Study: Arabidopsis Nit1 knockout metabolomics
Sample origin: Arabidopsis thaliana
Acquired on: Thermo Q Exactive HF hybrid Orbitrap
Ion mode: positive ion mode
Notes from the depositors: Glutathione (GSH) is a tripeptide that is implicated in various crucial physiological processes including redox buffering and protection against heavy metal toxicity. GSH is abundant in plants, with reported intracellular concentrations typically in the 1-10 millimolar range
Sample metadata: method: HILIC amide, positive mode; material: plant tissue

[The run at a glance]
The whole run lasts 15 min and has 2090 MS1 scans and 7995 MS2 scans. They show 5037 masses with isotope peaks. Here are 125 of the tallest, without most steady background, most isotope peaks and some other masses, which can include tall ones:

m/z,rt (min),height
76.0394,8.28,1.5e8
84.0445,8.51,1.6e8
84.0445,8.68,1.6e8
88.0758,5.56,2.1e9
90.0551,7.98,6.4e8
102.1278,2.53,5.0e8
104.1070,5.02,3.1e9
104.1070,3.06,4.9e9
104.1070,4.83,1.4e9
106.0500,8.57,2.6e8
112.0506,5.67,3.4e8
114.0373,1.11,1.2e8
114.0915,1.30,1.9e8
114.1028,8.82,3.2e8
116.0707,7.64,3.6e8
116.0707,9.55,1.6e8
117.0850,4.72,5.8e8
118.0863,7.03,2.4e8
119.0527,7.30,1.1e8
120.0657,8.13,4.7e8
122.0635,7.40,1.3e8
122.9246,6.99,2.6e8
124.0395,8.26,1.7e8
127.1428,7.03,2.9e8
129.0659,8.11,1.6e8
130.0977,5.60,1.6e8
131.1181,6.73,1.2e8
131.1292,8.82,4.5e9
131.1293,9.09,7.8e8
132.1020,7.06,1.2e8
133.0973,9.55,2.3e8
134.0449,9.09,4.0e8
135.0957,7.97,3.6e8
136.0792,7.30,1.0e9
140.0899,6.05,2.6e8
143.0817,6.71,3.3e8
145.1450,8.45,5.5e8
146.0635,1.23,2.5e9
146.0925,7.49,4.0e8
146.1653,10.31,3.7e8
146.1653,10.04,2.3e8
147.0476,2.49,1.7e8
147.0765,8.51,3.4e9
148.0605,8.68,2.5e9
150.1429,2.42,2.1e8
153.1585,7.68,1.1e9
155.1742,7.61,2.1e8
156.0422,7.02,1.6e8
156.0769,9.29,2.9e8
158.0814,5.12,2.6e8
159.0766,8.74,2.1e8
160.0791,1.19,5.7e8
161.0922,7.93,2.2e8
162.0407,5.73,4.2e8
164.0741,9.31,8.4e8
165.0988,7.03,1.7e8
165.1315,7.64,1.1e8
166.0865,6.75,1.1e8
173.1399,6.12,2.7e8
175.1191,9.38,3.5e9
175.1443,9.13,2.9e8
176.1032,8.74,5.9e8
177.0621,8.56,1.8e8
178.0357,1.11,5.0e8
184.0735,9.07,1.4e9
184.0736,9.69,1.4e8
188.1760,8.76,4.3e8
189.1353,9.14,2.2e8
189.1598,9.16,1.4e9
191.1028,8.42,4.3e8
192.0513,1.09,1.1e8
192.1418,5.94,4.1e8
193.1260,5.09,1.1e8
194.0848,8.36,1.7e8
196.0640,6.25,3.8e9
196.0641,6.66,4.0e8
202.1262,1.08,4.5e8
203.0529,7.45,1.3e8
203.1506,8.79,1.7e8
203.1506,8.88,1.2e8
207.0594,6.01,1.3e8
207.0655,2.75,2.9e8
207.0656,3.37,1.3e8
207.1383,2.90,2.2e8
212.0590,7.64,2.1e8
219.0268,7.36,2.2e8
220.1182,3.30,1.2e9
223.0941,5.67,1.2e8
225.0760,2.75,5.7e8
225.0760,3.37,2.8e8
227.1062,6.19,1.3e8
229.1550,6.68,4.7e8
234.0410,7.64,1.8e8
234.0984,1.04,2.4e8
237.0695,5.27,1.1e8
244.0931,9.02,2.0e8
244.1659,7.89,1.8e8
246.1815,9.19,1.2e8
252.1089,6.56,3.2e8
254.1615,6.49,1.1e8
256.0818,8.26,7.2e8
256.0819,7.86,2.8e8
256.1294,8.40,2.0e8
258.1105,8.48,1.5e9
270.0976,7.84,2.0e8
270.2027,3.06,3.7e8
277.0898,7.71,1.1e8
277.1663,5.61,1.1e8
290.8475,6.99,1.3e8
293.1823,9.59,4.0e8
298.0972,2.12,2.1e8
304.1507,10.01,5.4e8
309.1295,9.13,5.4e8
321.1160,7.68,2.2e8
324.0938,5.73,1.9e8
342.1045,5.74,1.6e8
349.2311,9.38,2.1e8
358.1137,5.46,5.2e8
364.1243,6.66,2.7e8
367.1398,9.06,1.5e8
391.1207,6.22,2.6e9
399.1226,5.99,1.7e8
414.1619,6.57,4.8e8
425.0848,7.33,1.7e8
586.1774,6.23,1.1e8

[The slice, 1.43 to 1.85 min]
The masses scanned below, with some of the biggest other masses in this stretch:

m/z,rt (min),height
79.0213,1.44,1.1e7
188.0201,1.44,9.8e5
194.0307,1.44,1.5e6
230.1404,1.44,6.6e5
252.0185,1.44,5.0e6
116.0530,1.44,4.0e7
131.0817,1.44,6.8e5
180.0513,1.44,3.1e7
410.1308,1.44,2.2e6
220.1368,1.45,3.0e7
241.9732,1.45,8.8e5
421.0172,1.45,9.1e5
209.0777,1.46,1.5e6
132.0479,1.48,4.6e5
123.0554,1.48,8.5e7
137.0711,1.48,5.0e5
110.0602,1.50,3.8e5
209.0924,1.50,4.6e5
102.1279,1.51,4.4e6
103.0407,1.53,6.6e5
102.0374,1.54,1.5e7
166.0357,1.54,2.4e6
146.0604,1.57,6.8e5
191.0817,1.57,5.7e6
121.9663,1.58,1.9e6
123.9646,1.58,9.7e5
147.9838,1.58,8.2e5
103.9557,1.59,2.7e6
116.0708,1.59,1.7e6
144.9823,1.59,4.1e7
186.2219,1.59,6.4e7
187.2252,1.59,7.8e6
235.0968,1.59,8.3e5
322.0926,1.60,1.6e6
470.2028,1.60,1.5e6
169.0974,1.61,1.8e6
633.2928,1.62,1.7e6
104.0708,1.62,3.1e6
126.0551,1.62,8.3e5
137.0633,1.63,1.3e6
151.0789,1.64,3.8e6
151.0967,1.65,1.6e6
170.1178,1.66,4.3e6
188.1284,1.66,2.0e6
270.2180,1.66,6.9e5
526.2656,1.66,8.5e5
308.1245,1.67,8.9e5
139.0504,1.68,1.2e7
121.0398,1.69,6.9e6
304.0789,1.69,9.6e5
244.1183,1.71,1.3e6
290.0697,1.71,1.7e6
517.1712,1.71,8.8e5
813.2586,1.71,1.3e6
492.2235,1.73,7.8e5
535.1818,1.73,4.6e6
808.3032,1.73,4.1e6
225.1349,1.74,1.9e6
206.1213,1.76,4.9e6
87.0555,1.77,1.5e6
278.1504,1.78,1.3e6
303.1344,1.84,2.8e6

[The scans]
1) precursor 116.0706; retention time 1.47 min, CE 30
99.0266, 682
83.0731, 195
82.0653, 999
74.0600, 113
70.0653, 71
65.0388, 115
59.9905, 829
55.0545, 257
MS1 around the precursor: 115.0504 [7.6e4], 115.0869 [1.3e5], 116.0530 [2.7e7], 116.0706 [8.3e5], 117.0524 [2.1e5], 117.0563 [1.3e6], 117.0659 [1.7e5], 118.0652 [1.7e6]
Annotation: The ion is C5H10NO2+. The spectrum may be mixed.

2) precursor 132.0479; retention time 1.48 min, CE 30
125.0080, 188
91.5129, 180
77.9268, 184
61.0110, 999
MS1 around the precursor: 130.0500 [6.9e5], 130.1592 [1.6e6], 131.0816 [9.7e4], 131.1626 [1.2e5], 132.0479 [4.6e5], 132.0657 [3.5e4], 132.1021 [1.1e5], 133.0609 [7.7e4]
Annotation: The ion is C5H10NOS+. Confidence 0.99.

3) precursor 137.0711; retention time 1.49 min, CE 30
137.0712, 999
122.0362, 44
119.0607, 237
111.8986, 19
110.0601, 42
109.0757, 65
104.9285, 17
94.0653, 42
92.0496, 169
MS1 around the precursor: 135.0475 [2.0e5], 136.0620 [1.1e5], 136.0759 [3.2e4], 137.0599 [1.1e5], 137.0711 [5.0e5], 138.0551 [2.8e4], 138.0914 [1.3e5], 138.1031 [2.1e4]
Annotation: The ion is C7H9N2O+. Confidence 1.00.

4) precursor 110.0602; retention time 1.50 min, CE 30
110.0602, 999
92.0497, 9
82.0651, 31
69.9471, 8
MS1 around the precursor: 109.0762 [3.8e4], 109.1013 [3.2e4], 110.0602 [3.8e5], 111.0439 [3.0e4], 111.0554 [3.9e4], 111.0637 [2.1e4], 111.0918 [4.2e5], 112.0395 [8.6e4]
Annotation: Comes out with scan 3, whose fragments include this mass, so it may be a piece broken off in the ion source. From this scan alone: The ion is C6H8NO+. Confidence 1.00.
Structure candidates for C6H7NO [M+H]+, most likely first: Cn1cccc1C=O, p=0.10; 3-Hydroxy-2-methylpyridine, Cc1ncccc1O, p=0.06; other, p=0.84

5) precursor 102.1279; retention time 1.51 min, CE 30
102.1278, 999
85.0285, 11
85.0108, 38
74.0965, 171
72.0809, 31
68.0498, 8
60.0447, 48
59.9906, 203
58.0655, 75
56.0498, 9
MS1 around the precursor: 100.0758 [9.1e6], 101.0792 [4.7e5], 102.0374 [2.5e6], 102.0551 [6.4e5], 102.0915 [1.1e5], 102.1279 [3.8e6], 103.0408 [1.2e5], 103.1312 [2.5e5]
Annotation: Neutral losses: C2H4 to 74.0965. The ion is C6H16N+.

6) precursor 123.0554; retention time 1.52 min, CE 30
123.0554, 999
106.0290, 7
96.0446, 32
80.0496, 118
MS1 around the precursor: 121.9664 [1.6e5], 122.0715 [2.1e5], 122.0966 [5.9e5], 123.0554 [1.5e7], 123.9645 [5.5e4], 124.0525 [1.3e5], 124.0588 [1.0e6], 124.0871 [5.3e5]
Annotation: Neutral losses: HCN to 96.0446, HNCO to 80.0496. [M+H]+ of C6H6N2O; probably Nicotinamide, NC(=O)c1cccnc1 or a near isomer. Confidence 0.71. Likely class: Pyridines and derivatives.
Structure candidates for C6H6N2O [M+H]+, most likely first: Nicotinamide, NC(=O)c1cccnc1, p=0.44; other, p=0.56

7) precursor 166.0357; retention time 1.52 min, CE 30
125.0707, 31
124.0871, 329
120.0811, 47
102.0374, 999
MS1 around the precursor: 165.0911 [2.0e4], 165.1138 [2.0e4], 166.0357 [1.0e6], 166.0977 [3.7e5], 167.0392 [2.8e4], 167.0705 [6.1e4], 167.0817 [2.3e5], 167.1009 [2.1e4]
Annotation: Best ion formula, uncertain: C5H12NOS2+. Confidence 0.57.
Structure candidates for C5H11NOS2 [M+H]+, most likely first: 4-methylsulfinylbutanethioamide, CS(=O)CCCC(N)=S, p=0.19; N-[3-[(R)-methylsulfinyl]propyl]methanethioamide, CS(=O)CCCNC=S, p=0.04; CCCNC(=S)[S+](C)[O-] (in silico), p=0.03; other, p=0.74

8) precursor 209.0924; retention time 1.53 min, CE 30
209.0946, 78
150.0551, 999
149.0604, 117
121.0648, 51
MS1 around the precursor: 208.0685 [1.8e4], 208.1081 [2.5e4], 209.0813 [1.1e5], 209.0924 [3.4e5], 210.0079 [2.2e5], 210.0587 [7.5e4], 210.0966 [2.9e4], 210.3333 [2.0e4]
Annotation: Best ion formula, uncertain: C10H13N2O3+. Confidence 0.65.

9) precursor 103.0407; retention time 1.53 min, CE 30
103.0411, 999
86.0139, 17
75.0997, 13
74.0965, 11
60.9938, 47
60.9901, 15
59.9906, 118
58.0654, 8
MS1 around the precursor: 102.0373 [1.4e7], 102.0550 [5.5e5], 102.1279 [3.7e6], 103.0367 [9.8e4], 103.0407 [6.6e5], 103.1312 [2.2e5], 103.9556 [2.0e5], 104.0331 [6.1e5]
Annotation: Neutral losses: NH3 to 86.0139. Ion C4H8NS+, likely [M+H]+ of C4H7NS; structure open. The selected precursor is its M+1 isotope peak. Confidence 0.87.

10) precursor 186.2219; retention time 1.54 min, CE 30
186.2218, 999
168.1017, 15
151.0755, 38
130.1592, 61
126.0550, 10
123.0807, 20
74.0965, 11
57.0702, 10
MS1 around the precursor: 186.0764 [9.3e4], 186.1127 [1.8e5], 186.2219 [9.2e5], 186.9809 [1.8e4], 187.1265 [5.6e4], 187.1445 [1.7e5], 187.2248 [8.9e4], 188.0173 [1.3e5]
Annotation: Neutral losses: C4H8 to 130.1592. The ion is C12H28N+.

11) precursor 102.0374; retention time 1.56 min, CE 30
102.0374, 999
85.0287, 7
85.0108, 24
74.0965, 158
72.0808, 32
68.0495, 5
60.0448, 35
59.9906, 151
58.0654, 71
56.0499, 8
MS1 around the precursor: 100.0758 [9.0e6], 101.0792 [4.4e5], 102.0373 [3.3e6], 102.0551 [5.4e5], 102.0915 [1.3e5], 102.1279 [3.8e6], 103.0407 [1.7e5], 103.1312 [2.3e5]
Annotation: Neutral losses: C3H6 to 59.9906. Assigned ions: 85.0108 C4H5S+, 59.9906 CH2NS+, 58.0654 C3H8N+, 56.0499 C3H6N+. Ion C4H8NS+, likely [M+H]+ of C4H7NS; structure open. Confidence 0.93. The spectrum may be mixed.
Structure candidates for C4H7NS [M+H]+, most likely first: Propyl isothiocyanate, CCCN=C=S, p=0.09; Pyrrolidine-2-thione, S=C1CCCN1, p=0.04; other, p=0.87

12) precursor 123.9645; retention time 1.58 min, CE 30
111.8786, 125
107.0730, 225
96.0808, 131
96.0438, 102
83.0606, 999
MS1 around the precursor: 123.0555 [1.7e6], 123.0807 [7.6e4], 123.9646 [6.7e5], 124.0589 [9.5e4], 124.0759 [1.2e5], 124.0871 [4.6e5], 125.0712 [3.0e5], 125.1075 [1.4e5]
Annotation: Unassigned. The spectrum may be mixed.

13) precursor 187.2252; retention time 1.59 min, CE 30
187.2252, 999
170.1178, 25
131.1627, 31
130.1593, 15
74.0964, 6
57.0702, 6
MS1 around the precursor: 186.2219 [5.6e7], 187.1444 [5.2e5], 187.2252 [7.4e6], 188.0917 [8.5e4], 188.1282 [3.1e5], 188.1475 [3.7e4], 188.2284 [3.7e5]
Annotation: Neutral losses: C4H8 to 131.1627. The ion is C12H28N+. The selected precursor is its M+1 isotope peak.

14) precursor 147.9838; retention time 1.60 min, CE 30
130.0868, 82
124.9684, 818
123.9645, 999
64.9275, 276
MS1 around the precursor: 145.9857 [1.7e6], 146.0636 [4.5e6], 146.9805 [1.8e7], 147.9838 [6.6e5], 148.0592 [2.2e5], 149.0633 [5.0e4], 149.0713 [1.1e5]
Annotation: Likely inorganic or metal-containing ion. Confidence 0.80.

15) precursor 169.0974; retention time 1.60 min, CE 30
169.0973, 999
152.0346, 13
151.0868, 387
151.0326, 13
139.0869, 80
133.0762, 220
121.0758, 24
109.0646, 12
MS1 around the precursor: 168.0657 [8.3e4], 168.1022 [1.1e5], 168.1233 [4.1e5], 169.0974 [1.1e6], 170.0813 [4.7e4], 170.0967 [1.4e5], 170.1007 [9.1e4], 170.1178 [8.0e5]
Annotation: Ion C8H13N2O2+, likely [M+H]+ of C8H12N2O2; structure open. Confidence 0.97.
Structure candidates for C8H12N2O2 [M+H]+, most likely first: 2-[5-(2-hydroxyethyl)pyrazin-2-yl]ethanol, OCCc1cnc(CCO)cn1, p=0.34; 2-[3-(2-hydroxyethyl)pyrazin-2-yl]ethanol, OCCc1nccnc1CCO, p=0.25; other, p=0.41

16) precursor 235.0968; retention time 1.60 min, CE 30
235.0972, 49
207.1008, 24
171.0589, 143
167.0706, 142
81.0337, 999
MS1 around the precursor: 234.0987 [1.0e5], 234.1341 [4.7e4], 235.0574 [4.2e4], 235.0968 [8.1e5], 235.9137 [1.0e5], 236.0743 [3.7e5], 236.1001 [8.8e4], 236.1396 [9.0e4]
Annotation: Ion C13H15O4+, likely [M+H]+ of C13H14O4; structure open. Confidence 0.88.

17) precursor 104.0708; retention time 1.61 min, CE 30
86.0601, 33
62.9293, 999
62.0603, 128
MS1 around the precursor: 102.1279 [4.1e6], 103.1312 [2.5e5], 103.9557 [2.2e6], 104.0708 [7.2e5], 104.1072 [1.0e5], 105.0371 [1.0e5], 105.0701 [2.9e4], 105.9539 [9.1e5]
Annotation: The ion is C4H10NO2+. This ion alone may not settle the call. Some main peaks are unassigned, so the spectrum may be mixed. The spectrum may be mixed.

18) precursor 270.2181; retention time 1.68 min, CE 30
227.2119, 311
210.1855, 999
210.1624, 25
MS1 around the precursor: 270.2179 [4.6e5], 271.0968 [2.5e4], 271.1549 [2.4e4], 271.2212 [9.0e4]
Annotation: Assigned product ions: 227.2119 C13H27N2O+, 210.1855 C13H24NO+. Ion C14H28N3O2+, likely [M+H]+ of C14H27N3O2; structure open. Confidence 0.89.

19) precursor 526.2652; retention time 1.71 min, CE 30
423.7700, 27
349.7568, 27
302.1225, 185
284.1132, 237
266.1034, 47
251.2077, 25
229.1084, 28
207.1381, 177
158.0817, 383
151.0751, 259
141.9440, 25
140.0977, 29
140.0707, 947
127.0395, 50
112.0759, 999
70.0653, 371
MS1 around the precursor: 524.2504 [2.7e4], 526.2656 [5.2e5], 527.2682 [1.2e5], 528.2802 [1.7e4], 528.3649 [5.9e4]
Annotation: The ion is C26H40NO10+. Confidence 0.94.

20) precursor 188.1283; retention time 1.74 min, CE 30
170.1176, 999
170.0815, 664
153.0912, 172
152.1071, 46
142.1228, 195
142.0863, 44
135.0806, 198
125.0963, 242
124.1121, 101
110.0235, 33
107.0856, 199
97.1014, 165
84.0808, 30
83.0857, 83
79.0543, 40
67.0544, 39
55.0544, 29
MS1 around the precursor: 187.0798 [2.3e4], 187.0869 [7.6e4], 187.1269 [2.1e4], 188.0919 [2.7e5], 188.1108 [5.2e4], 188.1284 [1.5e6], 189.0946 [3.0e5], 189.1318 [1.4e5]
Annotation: Fragments: 170.1176 C9H16NO2+, 125.0963 C8H13O+. Ion C9H18NO3+, likely [M+H]+ of C9H17NO3; structure open. Confidence 0.95. Likely class: Fatty Acyls.
Structure candidates for C9H17NO3 [M+H]+, most likely first: 9-amino-9-oxononanoic acid, NC(=O)CCCCCCCC(=O)O, p=0.34; 8-amino-7-oxononanoic acid, CC(N)C(=O)CCCCCC(=O)O, p=0.07; 8-amino-2-methyl-8-oxooctanoic acid, CC(CCCCCC(N)=O)C(=O)O, p=0.05; other, p=0.54

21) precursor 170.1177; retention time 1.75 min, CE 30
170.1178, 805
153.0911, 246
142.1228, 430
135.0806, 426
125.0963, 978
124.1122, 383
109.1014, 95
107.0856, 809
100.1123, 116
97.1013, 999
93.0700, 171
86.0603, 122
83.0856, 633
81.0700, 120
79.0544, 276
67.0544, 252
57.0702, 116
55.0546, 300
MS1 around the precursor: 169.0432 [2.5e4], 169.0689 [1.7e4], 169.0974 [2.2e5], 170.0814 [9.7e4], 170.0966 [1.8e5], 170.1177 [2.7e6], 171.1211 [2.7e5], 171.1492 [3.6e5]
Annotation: The ion is C9H16NO2+. Confidence 1.00.

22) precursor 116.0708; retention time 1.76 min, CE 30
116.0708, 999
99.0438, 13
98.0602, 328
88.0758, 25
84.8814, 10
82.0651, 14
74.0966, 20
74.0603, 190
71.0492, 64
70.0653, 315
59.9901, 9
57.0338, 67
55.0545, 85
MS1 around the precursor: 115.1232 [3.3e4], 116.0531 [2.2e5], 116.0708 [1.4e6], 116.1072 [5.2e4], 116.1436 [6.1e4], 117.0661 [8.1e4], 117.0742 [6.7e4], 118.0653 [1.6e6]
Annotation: Ion C5H10NO2+, likely [M+H]+ of C5H9NO2; structure open. Confidence 0.90.

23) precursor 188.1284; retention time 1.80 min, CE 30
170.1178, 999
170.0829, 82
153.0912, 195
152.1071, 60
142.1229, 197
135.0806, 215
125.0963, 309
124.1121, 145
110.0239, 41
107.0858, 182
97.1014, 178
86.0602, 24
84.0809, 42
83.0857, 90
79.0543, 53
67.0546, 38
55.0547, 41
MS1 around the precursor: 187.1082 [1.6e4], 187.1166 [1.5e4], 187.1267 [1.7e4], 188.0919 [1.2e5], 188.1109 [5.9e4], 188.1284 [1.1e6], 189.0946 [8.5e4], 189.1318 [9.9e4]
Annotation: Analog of Azelaic acid (O=C(O)CCCCCCCC(=O)O); mass difference -0.9840, +HN -O. That gives C9H17NO3 ([M+H]+). The formula is firmer than the structure.

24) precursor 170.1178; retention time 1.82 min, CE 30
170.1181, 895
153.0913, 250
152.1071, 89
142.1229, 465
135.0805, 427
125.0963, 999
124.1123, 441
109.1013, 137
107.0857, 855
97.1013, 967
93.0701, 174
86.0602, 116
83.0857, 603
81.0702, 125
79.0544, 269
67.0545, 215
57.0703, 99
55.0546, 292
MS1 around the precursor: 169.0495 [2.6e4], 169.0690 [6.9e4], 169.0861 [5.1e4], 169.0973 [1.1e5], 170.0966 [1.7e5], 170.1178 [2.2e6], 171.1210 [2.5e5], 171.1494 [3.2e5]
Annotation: Peaks explained: 125.0963 C8H13O+, 107.0857 C8H11+, 97.1013 C7H13+. The ion is C9H16NO2+. Confidence 1.00.

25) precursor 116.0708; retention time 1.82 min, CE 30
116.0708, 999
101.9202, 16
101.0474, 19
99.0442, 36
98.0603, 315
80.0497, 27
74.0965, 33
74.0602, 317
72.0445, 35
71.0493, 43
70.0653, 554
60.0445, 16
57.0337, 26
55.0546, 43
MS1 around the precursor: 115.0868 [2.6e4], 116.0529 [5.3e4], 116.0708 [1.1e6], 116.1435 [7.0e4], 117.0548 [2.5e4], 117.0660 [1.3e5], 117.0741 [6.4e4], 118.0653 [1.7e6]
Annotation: Ion C5H10NO2+, likely [M+H]+ of C5H9NO2; structure open. Confidence 0.91.

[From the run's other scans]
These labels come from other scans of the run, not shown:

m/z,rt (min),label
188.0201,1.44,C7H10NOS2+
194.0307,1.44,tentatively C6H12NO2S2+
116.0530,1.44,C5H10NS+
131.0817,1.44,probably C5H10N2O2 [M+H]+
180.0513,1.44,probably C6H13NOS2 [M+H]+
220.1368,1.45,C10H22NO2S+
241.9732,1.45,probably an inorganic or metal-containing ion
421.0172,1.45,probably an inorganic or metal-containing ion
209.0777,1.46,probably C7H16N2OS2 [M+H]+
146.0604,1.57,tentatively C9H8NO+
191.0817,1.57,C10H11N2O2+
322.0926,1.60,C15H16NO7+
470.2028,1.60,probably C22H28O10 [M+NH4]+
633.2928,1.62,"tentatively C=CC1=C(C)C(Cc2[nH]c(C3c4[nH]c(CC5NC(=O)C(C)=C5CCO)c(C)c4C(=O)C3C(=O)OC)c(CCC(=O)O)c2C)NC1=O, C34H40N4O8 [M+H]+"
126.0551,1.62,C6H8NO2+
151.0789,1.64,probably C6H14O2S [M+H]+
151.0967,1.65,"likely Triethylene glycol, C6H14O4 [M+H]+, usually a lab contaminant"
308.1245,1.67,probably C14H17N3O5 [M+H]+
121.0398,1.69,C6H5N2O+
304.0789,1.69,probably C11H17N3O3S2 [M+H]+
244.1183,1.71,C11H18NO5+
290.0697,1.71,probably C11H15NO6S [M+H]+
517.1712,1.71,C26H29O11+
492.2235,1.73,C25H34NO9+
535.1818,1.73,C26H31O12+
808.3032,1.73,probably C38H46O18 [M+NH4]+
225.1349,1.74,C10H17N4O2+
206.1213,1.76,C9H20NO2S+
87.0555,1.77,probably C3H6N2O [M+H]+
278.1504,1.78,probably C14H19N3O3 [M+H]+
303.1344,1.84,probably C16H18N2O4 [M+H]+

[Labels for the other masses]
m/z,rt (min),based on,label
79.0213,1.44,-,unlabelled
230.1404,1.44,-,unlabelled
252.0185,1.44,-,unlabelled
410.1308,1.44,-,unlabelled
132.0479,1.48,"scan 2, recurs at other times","C5H10NOS+ (perhaps background, or a peak's tail)"
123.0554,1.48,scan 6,"likely Nicotinamide or an isomer, C6H6N2O [M+H]+"
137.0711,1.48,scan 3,C7H9N2O+
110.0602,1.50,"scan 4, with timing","C6H8NO+, probably an in-source fragment of the molecule that gives 137.0711 (C7H9N2O+)"
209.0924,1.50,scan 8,tentatively C10H13N2O3+
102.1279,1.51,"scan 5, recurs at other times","probably C6H16N+ (perhaps background, or a peak's tail)"
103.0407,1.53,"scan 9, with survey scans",probably an isotope peak of 102.0374
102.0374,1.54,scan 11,probably C4H7NS [M+H]+ (the spectrum may be mixed)
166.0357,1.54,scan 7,tentatively C5H12NOS2+
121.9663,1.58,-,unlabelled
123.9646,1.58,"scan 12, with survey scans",probably an isotope peak of 121.9663
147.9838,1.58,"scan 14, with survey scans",probably an isotope peak of 144.9823
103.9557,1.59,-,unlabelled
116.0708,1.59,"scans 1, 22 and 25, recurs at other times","probably C5H9NO2 [M+H]+ (perhaps background, or a peak's tail)"
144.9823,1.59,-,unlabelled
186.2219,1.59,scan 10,probably C12H28N+
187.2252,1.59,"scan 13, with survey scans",probably an isotope peak of 186.2219
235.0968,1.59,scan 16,probably C13H14O4 [M+H]+
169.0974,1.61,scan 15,probably C8H12N2O2 [M+H]+
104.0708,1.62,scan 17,probably C4H10NO2+ (the spectrum may be mixed)
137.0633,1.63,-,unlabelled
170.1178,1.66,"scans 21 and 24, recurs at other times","C9H16NO2+ (perhaps background, or a peak's tail)"
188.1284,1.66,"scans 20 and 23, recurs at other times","probably C9H17NO3 [M+H]+ (perhaps background, or a peak's tail)"
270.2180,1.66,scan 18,probably C14H27N3O2 [M+H]+
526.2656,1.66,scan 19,C26H40NO10+
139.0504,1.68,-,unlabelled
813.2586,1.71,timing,probably [M+Na]+ of the molecule that gives 808.3032 (C38H46O18)

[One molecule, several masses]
- At 1.73 min, 2 masses probably come from one molecule, C38H46O18: 808.3032 [M+NH4]+ and 813.2586 [M+Na]+.